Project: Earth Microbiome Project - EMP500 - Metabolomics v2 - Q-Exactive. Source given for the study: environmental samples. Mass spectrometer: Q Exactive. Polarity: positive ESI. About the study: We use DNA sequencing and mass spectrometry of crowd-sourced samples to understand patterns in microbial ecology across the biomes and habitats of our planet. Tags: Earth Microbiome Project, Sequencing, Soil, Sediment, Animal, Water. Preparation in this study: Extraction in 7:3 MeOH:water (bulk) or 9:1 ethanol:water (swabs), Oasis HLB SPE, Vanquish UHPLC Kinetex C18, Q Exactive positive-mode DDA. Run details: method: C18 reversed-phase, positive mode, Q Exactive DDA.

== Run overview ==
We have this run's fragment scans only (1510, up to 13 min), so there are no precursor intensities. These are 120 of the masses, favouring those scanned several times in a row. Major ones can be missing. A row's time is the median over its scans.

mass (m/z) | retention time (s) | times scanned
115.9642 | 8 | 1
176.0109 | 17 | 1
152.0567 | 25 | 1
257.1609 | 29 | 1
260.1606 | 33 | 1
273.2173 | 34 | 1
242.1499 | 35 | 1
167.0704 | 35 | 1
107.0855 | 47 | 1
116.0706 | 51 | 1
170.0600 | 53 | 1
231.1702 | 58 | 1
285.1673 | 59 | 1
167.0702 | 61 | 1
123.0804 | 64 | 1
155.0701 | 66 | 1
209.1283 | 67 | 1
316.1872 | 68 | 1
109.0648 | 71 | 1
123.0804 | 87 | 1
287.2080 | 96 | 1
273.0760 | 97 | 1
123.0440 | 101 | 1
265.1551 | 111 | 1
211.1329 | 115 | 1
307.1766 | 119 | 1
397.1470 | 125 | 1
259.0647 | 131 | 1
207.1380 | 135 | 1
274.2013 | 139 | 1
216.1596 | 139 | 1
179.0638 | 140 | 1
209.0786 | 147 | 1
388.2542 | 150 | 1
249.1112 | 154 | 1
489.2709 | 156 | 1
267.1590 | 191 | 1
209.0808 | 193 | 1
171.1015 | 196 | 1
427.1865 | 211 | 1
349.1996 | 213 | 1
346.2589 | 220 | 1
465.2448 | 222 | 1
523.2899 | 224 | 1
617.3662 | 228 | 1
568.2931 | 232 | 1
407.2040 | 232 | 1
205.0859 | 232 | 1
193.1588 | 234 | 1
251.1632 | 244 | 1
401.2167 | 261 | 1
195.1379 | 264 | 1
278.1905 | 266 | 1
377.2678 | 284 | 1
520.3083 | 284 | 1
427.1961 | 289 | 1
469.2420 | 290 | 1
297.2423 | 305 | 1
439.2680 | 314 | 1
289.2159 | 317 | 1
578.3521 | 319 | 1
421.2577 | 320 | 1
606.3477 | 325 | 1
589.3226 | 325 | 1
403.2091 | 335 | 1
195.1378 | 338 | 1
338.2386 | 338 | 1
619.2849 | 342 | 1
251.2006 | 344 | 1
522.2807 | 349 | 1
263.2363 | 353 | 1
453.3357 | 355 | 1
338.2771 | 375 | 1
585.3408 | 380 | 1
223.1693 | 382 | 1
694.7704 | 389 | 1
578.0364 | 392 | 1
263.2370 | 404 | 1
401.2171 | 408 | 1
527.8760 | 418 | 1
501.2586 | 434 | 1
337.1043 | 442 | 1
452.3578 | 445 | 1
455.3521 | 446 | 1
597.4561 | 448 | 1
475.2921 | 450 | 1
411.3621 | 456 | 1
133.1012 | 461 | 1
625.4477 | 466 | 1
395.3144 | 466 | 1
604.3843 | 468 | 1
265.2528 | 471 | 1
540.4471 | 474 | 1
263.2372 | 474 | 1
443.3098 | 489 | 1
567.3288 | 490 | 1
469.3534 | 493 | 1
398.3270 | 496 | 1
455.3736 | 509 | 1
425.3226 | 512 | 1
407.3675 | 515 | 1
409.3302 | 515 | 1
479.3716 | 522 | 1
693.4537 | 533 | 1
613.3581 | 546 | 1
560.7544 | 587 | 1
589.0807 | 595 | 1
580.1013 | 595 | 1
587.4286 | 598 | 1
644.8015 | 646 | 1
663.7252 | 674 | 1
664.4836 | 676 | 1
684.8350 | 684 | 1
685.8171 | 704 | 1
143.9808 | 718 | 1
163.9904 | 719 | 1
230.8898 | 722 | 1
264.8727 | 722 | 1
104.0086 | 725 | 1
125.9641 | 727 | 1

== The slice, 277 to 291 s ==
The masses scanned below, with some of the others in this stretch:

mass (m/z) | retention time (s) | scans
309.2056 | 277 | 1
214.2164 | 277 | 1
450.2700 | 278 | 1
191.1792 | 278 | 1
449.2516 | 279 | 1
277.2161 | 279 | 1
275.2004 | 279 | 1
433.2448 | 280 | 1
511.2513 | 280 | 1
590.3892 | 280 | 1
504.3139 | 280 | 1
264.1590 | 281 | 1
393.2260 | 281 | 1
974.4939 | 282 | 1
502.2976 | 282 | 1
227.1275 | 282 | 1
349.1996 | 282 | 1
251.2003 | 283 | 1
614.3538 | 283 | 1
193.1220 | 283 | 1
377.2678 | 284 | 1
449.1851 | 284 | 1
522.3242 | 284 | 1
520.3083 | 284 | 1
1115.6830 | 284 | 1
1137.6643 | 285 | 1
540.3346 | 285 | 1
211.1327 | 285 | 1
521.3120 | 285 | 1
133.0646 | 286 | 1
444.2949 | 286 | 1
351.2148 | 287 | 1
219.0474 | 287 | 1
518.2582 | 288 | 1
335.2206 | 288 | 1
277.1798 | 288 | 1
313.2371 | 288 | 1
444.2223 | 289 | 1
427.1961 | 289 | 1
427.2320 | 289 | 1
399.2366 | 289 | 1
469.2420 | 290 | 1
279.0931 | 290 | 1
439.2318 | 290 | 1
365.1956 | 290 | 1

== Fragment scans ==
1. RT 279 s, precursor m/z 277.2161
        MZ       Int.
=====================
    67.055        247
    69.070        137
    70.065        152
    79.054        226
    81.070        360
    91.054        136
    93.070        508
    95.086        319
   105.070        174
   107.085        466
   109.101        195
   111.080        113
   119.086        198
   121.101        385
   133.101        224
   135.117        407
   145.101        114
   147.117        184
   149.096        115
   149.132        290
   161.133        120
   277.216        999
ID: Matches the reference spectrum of FA 18:3;O: C18H30O3, ion [M+H-H2O]+. Only the carbons, unsaturation and extra oxygens of the chain are known.
Fragment ions:
67.055 = C5H7+
69.070 = C5H9+
79.054 = C6H7+ (C12H22O2 lost)
81.070 = C6H9+ (C12H20O2 lost)
91.054 = C7H7+ (C11H22O2 lost)
93.070 = C7H9+ (C11H20O2 lost)
95.086 = C7H11+ (C11H18O2 lost)
105.070 = C8H9+ (C10H20O2 lost)
107.085 = C8H11+ (C10H18O2 lost)
109.101 = C8H13+ (C10H16O2 lost)
111.080 = C7H11O+ (C11H18O lost)
119.086 = C9H11+ (C9H18O2 lost)
121.101 = C9H13+ (C9H16O2 lost)
133.101 = C10H13+ (C8H16O2 lost)
135.117 = C10H15+ (C8H14O2 lost)
145.101 = C11H13+ (C7H16O2 lost)
147.117 = C11H15+ (C7H14O2 lost)
149.132 = C11H17+ (C7H12O2 lost)
161.133 = C12H17+ (C6H12O2 lost)
277.216 = C18H29O2+ (precursor)

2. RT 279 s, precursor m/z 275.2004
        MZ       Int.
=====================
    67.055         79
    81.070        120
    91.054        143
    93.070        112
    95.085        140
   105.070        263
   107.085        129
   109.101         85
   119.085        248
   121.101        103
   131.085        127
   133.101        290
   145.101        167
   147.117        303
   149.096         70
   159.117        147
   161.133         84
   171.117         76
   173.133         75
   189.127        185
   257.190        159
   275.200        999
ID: Ion formula C18H27O2+; adduct and structure open. Estimated probability 1.00.
Fragment ions:
67.055 = C5H7+
81.070 = C6H9+ (C12H18O2 lost)
91.054 = C7H7+ (C11H20O2 lost)
93.070 = C7H9+ (C11H18O2 lost)
95.085 = C7H11+ (C11H16O2 lost)
105.070 = C8H9+ (C10H18O2 lost)
107.085 = C8H11+ (C10H16O2 lost)
109.101 = C8H13+ (C10H14O2 lost)
119.085 = C9H11+ (C9H16O2 lost)
121.101 = C9H13+ (C9H14O2 lost)
131.085 = C10H11+ (C8H16O2 lost)
133.101 = C10H13+ (C8H14O2 lost)
145.101 = C11H13+ (C7H14O2 lost)
147.117 = C11H15+ (C7H12O2 lost)
149.096 = C10H13O+ (C8H14O lost)
159.117 = C12H15+ (C6H12O2 lost)
161.133 = C12H17+ (C6H10O2 lost)
171.117 = C13H15+ (C5H12O2 lost)
173.133 = C13H17+ (C5H10O2 lost)
189.127 = C13H17O+ (C5H10O lost)
257.190 = C18H25O+ (H2O lost)
275.200 = C18H27O2+ (precursor)

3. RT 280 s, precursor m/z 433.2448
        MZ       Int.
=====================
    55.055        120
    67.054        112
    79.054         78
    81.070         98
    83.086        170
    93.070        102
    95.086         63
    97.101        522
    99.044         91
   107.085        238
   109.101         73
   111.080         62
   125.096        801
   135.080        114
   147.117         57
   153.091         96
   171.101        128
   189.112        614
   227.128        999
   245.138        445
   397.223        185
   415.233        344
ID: Likely magnesium adduct ion: MgC18H39N3O5S+. Estimated probability 0.54.

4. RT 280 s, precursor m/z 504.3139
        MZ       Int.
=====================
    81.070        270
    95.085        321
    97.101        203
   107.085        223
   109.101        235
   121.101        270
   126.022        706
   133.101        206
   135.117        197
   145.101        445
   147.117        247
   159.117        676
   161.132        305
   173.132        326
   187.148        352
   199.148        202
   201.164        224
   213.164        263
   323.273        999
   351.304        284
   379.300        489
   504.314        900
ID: Ranked ion formulas (unconfirmed): C29H46NO4S+ 0.79. If C29H46NO4S+: assigned ions: 379.300 C27H39O+, 351.304 C26H39+, 323.273 C24H35+, 213.164 C16H21+, 201.164 C15H21+, 199.148 C15H19+, 187.148 C14H19+, 173.132 C13H17+, 161.132 C12H17+, 159.117 C12H15+, 147.117 C11H15+, 145.101 C11H13+, 135.117 C10H15+, 133.101 C10H13+, 126.022 C2H8NO3S+, 121.101 C9H13+, 109.101 C8H13+, 107.085 C8H11+, 97.101 C7H13+, 95.085 C7H11+, 81.070 C6H9+. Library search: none.

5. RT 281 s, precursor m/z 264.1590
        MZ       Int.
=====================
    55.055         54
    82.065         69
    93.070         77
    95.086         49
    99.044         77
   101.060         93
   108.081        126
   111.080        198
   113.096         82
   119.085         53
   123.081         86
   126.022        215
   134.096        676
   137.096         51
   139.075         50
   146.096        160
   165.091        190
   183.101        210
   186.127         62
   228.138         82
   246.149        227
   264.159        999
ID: Likely formula C15H21NO3 ([M+H]+, ion C15H22NO3+). Estimated probability 0.86.
Fragment ions:
55.055 = C4H7+
82.065 = C5H8N+ (C10H14O3 lost)
93.070 = C7H9+ (C8H13NO3 lost)
95.086 = C7H11+ (C8H11NO3 lost)
99.044 = C5H7O2+ (C10H15NO lost)
101.060 = C5H9O2+ (C10H13NO lost)
108.081 = C7H10N+ (C8H12O3 lost)
111.080 = C7H11O+ (C8H11NO2 lost)
113.096 = C7H13O+ (C8H9NO2 lost)
119.085 = C9H11+ (C6H11NO3 lost)
123.081 = C8H11O+ (C7H11NO2 lost)
134.096 = C9H12N+ (C6H10O3 lost)
137.096 = C9H13O+ (C6H9NO2 lost)
139.075 = C8H11O2+ (C7H11NO lost)
146.096 = C10H12N+ (C5H10O3 lost)
165.091 = C10H13O2+ (C5H9NO lost)
183.101 = C10H15O3+ (C5H7N lost)
186.127 = C13H16N+ (C2H6O3 lost)
228.138 = C15H18NO+ (2 H2O lost)
246.149 = C15H20NO2+ (H2O lost)
264.159 = C15H22NO3+ (precursor)

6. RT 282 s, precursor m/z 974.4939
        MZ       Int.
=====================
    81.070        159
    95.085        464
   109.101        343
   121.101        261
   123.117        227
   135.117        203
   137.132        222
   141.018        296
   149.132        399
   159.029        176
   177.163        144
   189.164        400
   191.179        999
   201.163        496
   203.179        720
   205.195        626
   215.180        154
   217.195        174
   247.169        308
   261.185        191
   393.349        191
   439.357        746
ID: [M+NH4]+ of C47H72O20: Betavulgaroside III, CC1(C)CCC2(C(=O)OC3OC(CO)C(O)C(O)C3O)CCC3(C)C(=CCC4C5(C)CCC(OC6OC(C(=O)O)C(O)C(OC(OCC(=O)O)C(O)C(=O)O)C6O)C(C)(C)C5CCC43C)C2C1, or an isomer much like it. Estimated probability 0.90.
Fragment ions:
81.070 = C6H9+
95.085 = C7H11+
109.101 = C8H13+
121.101 = C9H13+
123.117 = C9H15+
135.117 = C10H15+
137.132 = C10H17+
141.018 = C6H5O4+
149.132 = C11H17+
159.029 = C6H7O5+
177.163 = C13H21+
189.164 = C14H21+
191.179 = C14H23+
201.163 = C15H21+
203.179 = C15H23+
205.195 = C15H25+
215.180 = C16H23+
217.195 = C16H25+
247.169 = C16H23O2+
261.185 = C17H25O2+
439.357 = C30H47O2+
Candidates for C47H72O20 [M+NH4]+, with the chance of each:
Betavulgaroside III, CC1(C)CCC2(C(=O)OC3OC(CO)C(O)C(O)C3O)CCC3(C)C(=CCC4C5(C)CCC(OC6OC(C(=O)O)C(O)C(OC(OCC(=O)O)C(O)C(=O)O)C6O)C(C)(C)C5CCC43C)C2C1 0.20
not listed 0.80

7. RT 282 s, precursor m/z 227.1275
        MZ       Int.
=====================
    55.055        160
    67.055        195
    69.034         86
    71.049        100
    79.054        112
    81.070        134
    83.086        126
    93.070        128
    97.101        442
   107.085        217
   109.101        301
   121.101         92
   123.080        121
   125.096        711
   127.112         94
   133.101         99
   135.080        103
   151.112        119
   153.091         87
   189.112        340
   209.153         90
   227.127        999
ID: Ion formula C12H19O4+; adduct and structure open. Possibly formed in the source. Estimated probability 1.00.
Fragment ions:
55.055 = C4H7+ (C8H12O4 lost)
67.055 = C5H7+ (C7H12O4 lost)
69.034 = C4H5O+ (C8H14O3 lost)
71.049 = C4H7O+ (C8H12O3 lost)
79.054 = C6H7+ (C6H12O4 lost)
81.070 = C6H9+ (C6H10O4 lost)
83.086 = C6H11+ (C6H8O4 lost)
93.070 = C7H9+ (C5H10O4 lost)
97.101 = C7H13+ (C5H6O4 lost)
107.085 = C8H11+ (C4H8O4 lost)
109.101 = C8H13+ (C4H6O4 lost)
121.101 = C9H13+ (C3H6O4 lost)
123.080 = C8H11O+ (C4H8O3 lost)
125.096 = C8H13O+ (C4H6O3 lost)
127.112 = C8H15O+ (C4H4O3 lost)
133.101 = C10H13+ (C2H6O4 lost)
135.080 = C9H11O+ (C3H8O3 lost)
151.112 = C10H15O+ (C2H4O3 lost)
153.091 = C9H13O2+ (C3H6O2 lost)
189.112 = C9H17O4+ (C3H2 lost)
227.127 = C12H19O4+ (precursor)

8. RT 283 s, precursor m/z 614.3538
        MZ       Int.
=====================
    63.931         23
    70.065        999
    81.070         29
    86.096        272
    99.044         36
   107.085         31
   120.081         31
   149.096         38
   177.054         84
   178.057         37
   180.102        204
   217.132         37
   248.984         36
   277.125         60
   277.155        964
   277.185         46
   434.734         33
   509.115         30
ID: By mass alone: 86.096 C5H12N+, 70.065 C4H8N+. Often a marker: 86.096 (leucine or isoleucine immonium), 70.065 (proline immonium); isomers are possible. Formula: undetermined. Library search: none.

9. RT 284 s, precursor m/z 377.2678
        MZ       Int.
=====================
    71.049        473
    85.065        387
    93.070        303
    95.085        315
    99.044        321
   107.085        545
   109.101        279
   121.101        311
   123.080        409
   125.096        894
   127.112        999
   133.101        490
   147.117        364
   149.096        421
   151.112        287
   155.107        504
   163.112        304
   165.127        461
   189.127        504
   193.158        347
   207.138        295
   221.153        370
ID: Ion formula C23H37O4+; adduct and structure open. This ion alone may not settle the call. Estimated probability 0.93.
Fragment ions:
71.049 = C4H7O+
85.065 = C5H9O+
93.070 = C7H9+
95.085 = C7H11+
99.044 = C5H7O2+
107.085 = C8H11+
109.101 = C8H13+
121.101 = C9H13+
123.080 = C8H11O+
125.096 = C8H13O+
127.112 = C8H15O+
133.101 = C10H13+
147.117 = C11H15+
149.096 = C10H13O+
151.112 = C10H15O+
155.107 = C9H15O2+
163.112 = C11H15O+
165.127 = C11H17O+
189.127 = C13H17O+ (C10H20O3 lost)
193.158 = C13H21O+ (C10H16O3 lost)
207.138 = C13H19O2+ (C10H18O2 lost)
221.153 = C14H21O2+ (C9H16O2 lost)

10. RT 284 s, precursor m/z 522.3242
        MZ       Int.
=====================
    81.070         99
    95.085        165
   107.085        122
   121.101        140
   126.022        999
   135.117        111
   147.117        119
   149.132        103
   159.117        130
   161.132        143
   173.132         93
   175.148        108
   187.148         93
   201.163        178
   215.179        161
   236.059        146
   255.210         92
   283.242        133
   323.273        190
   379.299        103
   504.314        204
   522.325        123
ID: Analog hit: (((7a,12b)-7,12-dihydroxy-24-oxocholan-24-yl)amino)ethanesulfonic acid | CC(CCC(=O)NCCS(=O)(=O)O)C1CCC2C3C(O)CC4CCCCC4(C)C3CC(O)C12C | [M+H-2H2O]+ | delta +58.0419 | +C3H6O. That gives C29H48NO5S+. The link is tentative.
Fragment ions:
81.070 = C6H9+
95.085 = C7H11+
107.085 = C8H11+
121.101 = C9H13+
126.022 = C2H8NO3S+
135.117 = C10H15+
147.117 = C11H15+
149.132 = C11H17+
159.117 = C12H15+
161.132 = C12H17+
173.132 = C13H17+
175.148 = C13H19+
187.148 = C14H19+
201.163 = C15H21+
215.179 = C16H23+
379.299 = C27H39O+
522.325 = C29H48NO5S+ (precursor)

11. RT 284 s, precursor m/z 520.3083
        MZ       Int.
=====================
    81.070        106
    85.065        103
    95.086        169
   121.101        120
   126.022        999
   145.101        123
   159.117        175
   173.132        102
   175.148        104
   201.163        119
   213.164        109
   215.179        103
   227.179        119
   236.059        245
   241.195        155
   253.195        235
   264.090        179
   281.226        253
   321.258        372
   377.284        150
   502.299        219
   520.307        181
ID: Tentative composition C29H46NO5S+. Estimated probability 0.69.
Fragment ions:
81.070 = C6H9+
85.065 = C5H9O+
95.086 = C7H11+
121.101 = C9H13+
126.022 = C2H8NO3S+
145.101 = C11H13+
159.117 = C12H15+
173.132 = C13H17+
175.148 = C13H19+
201.163 = C15H21+
213.164 = C16H21+
215.179 = C16H23+
227.179 = C17H23+
236.059 = C8H14NO5S+
241.195 = C18H25+
253.195 = C19H25+
264.090 = C10H18NO5S+
281.226 = C21H29+
321.258 = C24H33+ (C5H13NO5S lost)
377.284 = C27H37O+
502.299 = C29H44NO4S+ (H2O lost)
520.307 = C29H46NO5S+ (precursor)

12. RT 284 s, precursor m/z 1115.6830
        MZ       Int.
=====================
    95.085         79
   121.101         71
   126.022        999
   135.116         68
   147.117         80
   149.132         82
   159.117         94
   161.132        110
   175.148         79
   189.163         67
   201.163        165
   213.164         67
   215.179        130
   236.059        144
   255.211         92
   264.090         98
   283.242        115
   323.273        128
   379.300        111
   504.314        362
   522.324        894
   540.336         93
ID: Likely formula C29H51NO7S ([2M+H]+, ion C58H103N2O14S2+). This ion alone may not settle the call. Estimated probability 0.83.
Fragment ions:
95.085 = C7H11+
121.101 = C9H13+
126.022 = C2H8NO3S+
135.116 = C10H15+
147.117 = C11H15+
149.132 = C11H17+
159.117 = C12H15+
161.132 = C12H17+
175.148 = C13H19+
189.163 = C14H21+
201.163 = C15H21+
213.164 = C16H21+
215.179 = C16H23+
236.059 = C8H14NO5S+
255.211 = C19H27+
264.090 = C10H18NO5S+
283.242 = C21H31+
323.273 = C24H35+
504.314 = C29H46NO4S+

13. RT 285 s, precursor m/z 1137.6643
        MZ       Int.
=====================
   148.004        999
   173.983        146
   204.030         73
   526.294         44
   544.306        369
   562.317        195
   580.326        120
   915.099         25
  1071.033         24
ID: Comes out with scan 12, and together they fit one molecule, C29H51NO7S, as [2M+H]+ there and [2M+Na]+ here. The ion is then C58H102N2NaO14S2+.
Fragment ions:
173.983 = C3H5NNaO4S+
204.030 = C5H11NNaO4S+

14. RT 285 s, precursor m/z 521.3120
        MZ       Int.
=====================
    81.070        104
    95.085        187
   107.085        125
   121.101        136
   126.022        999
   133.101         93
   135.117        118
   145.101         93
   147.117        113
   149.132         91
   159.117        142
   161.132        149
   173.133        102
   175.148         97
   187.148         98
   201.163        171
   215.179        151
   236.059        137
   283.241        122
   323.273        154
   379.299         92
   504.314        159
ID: By mass alone: 173.133 C13H17+, 161.132 C12H17+, 159.117 C12H15+, 149.132 C11H17+, 147.117 C11H15+, 145.101 C11H13+, 135.117 C10H15+, 133.101 C10H13+, 121.101 C9H13+, 107.085 C8H11+, 95.085 C7H11+, 81.070 C6H9+. Ranked ion formulas (unconfirmed): C30H41N4O4+ 0.19. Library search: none.

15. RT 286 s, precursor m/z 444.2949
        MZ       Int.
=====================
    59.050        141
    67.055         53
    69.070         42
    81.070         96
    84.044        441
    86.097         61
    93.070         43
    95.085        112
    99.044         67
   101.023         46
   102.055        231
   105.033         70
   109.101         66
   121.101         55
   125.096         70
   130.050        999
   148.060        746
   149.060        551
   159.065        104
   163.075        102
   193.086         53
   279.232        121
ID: [M+H]+ of C23H41NO7; a weak lead is 2-(17-carboxyheptadecanoylamino)pentanedioic acid, O=C(O)CCCCCCCCCCCCCCCCC(=O)NC(CCC(=O)O)C(=O)O or something close to it. Estimated probability 0.52. Class: Carboxylic acids and derivatives.
Fragment ions:
59.050 = C3H7O+
67.055 = C5H7+
69.070 = C5H9+
81.070 = C6H9+
84.044 = C4H6NO+
86.097 = C5H12N+
93.070 = C7H9+
95.085 = C7H11+
99.044 = C5H7O2+
101.023 = C4H5O3+
102.055 = C4H8NO2+
105.033 = C7H5O+
109.101 = C8H13+
121.101 = C9H13+
125.096 = C8H13O+
130.050 = C5H8NO3+
148.060 = C5H10NO4+
149.060 = C9H9O2+
159.065 = C7H11O4+
163.075 = C10H11O2+
193.086 = C11H13O3+
279.232 = C18H31O2+ (C5H11NO5 lost)
Candidates for C23H41NO7 [M+H]+, with the chance of each:
2-(17-carboxyheptadecanoylamino)pentanedioic acid, O=C(O)CCCCCCCCCCCCCCCCC(=O)NC(CCC(=O)O)C(=O)O 0.17
O=C(O)CCC(NC(=O)CCCCCCCC1OC1CCCCCCCCO)C(=O)O (in silico) 0.05
CCCCCCC(O)CC1OC1CCCCCCCC(=O)NC(CCC(=O)O)C(=O)O (in silico) 0.04
not listed 0.74

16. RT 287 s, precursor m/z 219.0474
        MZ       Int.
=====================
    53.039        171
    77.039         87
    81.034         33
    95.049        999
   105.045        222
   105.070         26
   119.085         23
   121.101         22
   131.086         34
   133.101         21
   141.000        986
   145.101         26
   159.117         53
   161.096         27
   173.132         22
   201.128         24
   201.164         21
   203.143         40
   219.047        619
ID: Best structure, with high confidence: Diphenylsulfone, O=S(=O)(c1ccccc1)c1ccccc1 (C12H10O2S, [M+H]+). Estimated probability 0.92.
Fragment ions:
53.039 = C4H5+ (C8H6O2S lost)
77.039 = C6H5+ phenyl
95.049 = C6H7O+ (C6H4OS lost)
141.000 = C6H5O2S+ from *S(=O)(=O)c1ccccc1
219.047 = C12H11O2S+ (precursor)
Candidates for C12H10O2S [M+H]+, with the chance of each:
Diphenylsulfone, O=S(=O)(c1ccccc1)c1ccccc1 0.92
not listed 0.08

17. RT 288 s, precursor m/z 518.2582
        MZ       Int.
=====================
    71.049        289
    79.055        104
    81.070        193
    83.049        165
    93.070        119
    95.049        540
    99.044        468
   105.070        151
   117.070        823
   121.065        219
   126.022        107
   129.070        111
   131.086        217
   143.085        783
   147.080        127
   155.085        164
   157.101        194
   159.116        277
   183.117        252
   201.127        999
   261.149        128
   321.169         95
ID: Likely formula C24H36O11 ([M+NH4]+, ion C24H40NO11+). Estimated probability 0.95.
Fragment ions:
71.049 = C4H7O+
79.055 = C6H7+
81.070 = C6H9+
83.049 = C5H7O+
93.070 = C7H9+
95.049 = C6H7O+
99.044 = C5H7O2+
105.070 = C8H9+
117.070 = C9H9+
121.065 = C8H9O+
129.070 = C10H9+
131.086 = C10H11+
143.085 = C11H11+
147.080 = C10H11O+
155.085 = C12H11+
157.101 = C12H13+
159.116 = C12H15+
183.117 = C14H15+
201.127 = C14H17O+
261.149 = C16H21O3+
321.169 = C18H25O5+ (C6H15NO6 lost)

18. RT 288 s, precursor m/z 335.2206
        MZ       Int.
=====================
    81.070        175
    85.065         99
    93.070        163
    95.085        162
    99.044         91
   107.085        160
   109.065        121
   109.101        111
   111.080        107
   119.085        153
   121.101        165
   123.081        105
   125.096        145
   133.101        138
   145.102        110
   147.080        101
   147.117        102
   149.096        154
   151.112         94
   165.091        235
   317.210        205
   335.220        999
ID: Ion formula C20H31O4+; adduct and structure open. Estimated probability 0.94.
Fragment ions:
81.070 = C6H9+
85.065 = C5H9O+
93.070 = C7H9+
95.085 = C7H11+
99.044 = C5H7O2+
107.085 = C8H11+
109.065 = C7H9O+
109.101 = C8H13+
111.080 = C7H11O+
119.085 = C9H11+
121.101 = C9H13+
123.081 = C8H11O+
125.096 = C8H13O+
133.101 = C10H13+
145.102 = C11H13+ (C9H18O4 lost)
147.080 = C10H11O+ (C10H20O3 lost)
147.117 = C11H15+ (C9H16O4 lost)
149.096 = C10H13O+ (C10H18O3 lost)
151.112 = C10H15O+ (C10H16O3 lost)
165.091 = C10H13O2+ (C10H18O2 lost)
317.210 = C20H29O3+ (H2O lost)
335.220 = C20H31O4+ (precursor)

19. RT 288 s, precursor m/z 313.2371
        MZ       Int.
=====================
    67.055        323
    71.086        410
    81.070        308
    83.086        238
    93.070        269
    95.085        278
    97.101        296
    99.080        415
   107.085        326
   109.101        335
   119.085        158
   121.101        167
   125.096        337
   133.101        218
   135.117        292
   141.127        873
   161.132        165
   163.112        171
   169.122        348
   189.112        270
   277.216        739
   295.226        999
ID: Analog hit: FA 18:2;O3 | [M+H-H2O]+ | delta +2.0157 | +H2. That gives C18H33O4+. The scaffold is a hypothesis.
Fragment ions:
67.055 = C5H7+
71.086 = C5H11+
81.070 = C6H9+
83.086 = C6H11+
93.070 = C7H9+
95.085 = C7H11+
97.101 = C7H13+
99.080 = C6H11O+
107.085 = C8H11+
109.101 = C8H13+
119.085 = C9H11+
121.101 = C9H13+ (C9H20O4 lost)
125.096 = C8H13O+ (C10H20O3 lost)
133.101 = C10H13+
135.117 = C10H15+ (C8H18O4 lost)
161.132 = C12H17+
163.112 = C11H15O+
277.216 = C18H29O2+ (2 H2O lost)
295.226 = C18H31O3+ (H2O lost)

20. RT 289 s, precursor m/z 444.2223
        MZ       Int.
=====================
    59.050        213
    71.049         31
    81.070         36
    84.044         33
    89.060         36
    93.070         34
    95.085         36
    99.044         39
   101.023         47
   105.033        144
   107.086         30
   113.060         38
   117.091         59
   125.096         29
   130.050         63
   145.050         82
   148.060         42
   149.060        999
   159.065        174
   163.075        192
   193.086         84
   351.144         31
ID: Likely formula C21H30O9 ([M+NH4]+, ion C21H34NO9+). Estimated probability 0.95. Class: Benzene and substituted derivatives.
Fragment ions:
59.050 = C3H7O+
101.023 = C4H5O3+
105.033 = C7H5O+
117.091 = C6H13O2+
145.050 = C6H9O4+
149.060 = C9H9O2+
159.065 = C7H11O4+
163.075 = C10H11O2+
193.086 = C11H13O3+

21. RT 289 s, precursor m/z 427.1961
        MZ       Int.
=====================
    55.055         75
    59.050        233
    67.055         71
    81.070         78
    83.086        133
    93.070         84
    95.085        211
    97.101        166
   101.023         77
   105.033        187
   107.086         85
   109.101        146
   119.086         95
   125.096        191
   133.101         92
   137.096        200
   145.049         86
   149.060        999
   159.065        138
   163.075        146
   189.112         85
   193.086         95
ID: Elutes with scan 20, and the two masses fit one molecule, C21H30O9, as [M+NH4]+ there and [M+H]+ here. The ion is then C21H31O9+.
Fragment ions:
55.055 = C4H7+
59.050 = C3H7O+
67.055 = C5H7+
81.070 = C6H9+
83.086 = C6H11+
93.070 = C7H9+
95.085 = C7H11+
97.101 = C7H13+
101.023 = C4H5O3+
105.033 = C7H5O+
107.086 = C8H11+
109.101 = C8H13+
119.086 = C9H11+
125.096 = C8H13O+
133.101 = C10H13+
137.096 = C9H13O+
145.049 = C6H9O4+
149.060 = C9H9O2+
159.065 = C7H11O4+
163.075 = C10H11O2+
189.112 = C9H17O4+
193.086 = C11H13O3+

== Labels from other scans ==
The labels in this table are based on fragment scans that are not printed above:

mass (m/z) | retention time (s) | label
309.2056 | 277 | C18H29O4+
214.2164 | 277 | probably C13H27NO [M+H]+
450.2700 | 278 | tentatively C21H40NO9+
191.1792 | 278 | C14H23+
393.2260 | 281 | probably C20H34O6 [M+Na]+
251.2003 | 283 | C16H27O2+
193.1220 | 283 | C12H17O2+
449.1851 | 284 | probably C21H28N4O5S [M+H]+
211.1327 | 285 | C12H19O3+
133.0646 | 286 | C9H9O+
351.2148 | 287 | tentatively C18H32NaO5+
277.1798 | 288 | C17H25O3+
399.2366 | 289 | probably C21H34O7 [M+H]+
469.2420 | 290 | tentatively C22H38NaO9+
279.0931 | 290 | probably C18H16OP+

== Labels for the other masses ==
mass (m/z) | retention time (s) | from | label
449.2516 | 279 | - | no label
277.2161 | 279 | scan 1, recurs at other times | putatively FA 18:3;O, C18H30O3 [M+H-H2O]+ (perhaps background, or a peak's tail)
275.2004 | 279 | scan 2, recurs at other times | C18H27O2+ (perhaps background, or a peak's tail)
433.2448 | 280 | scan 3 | probably a magnesium adduct ion
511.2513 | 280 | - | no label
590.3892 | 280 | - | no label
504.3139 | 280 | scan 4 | no label
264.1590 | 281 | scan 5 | probably C15H21NO3 [M+H]+
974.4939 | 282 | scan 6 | Betavulgaroside III or an isomer, C47H72O20 [M+NH4]+
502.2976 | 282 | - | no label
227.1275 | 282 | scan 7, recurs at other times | C12H19O4+ (perhaps background, or a peak's tail)
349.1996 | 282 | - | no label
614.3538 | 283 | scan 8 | no label
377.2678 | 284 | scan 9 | probably C23H37O4+
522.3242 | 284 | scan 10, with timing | probably [M+H-2H2O]+ of the molecule that gives 1115.6830 (C29H51NO7S)
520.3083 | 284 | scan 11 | tentatively C29H46NO5S+
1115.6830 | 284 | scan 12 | probably C29H51NO7S [2M+H]+
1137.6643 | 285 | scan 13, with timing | probably [2M+Na]+ of the molecule that gives 1115.6830 (C29H51NO7S)
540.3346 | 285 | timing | probably [M+H-H2O]+ of the molecule that gives 1115.6830 (C29H51NO7S)
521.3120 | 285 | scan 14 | no label
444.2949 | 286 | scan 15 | tentatively 2-(17-carboxyheptadecanoylamino)pentanedioic acid or an isomer, C23H41NO7 [M+H]+
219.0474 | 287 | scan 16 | Diphenylsulfone, C12H10O2S [M+H]+, usually a lab contaminant
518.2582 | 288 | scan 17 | probably C24H36O11 [M+NH4]+
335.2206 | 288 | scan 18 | C20H31O4+
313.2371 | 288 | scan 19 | C18H33O4+
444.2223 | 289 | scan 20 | probably C21H30O9 [M+NH4]+
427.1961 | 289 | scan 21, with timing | probably [M+H]+ of the molecule that gives 444.2223 (C21H30O9)
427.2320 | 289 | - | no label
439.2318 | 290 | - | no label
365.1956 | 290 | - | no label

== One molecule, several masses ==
- At 284 s, 4 masses probably come from one molecule, C29H51NO7S: 1115.6830 [2M+H]+, 540.3346 [M+H-H2O]+, 522.3242 [M+H-2H2O]+ and 1137.6643 [2M+Na]+.
- At 289 s, 2 masses probably come from one molecule, C21H30O9: 444.2223 [M+NH4]+ and 427.1961 [M+H]+.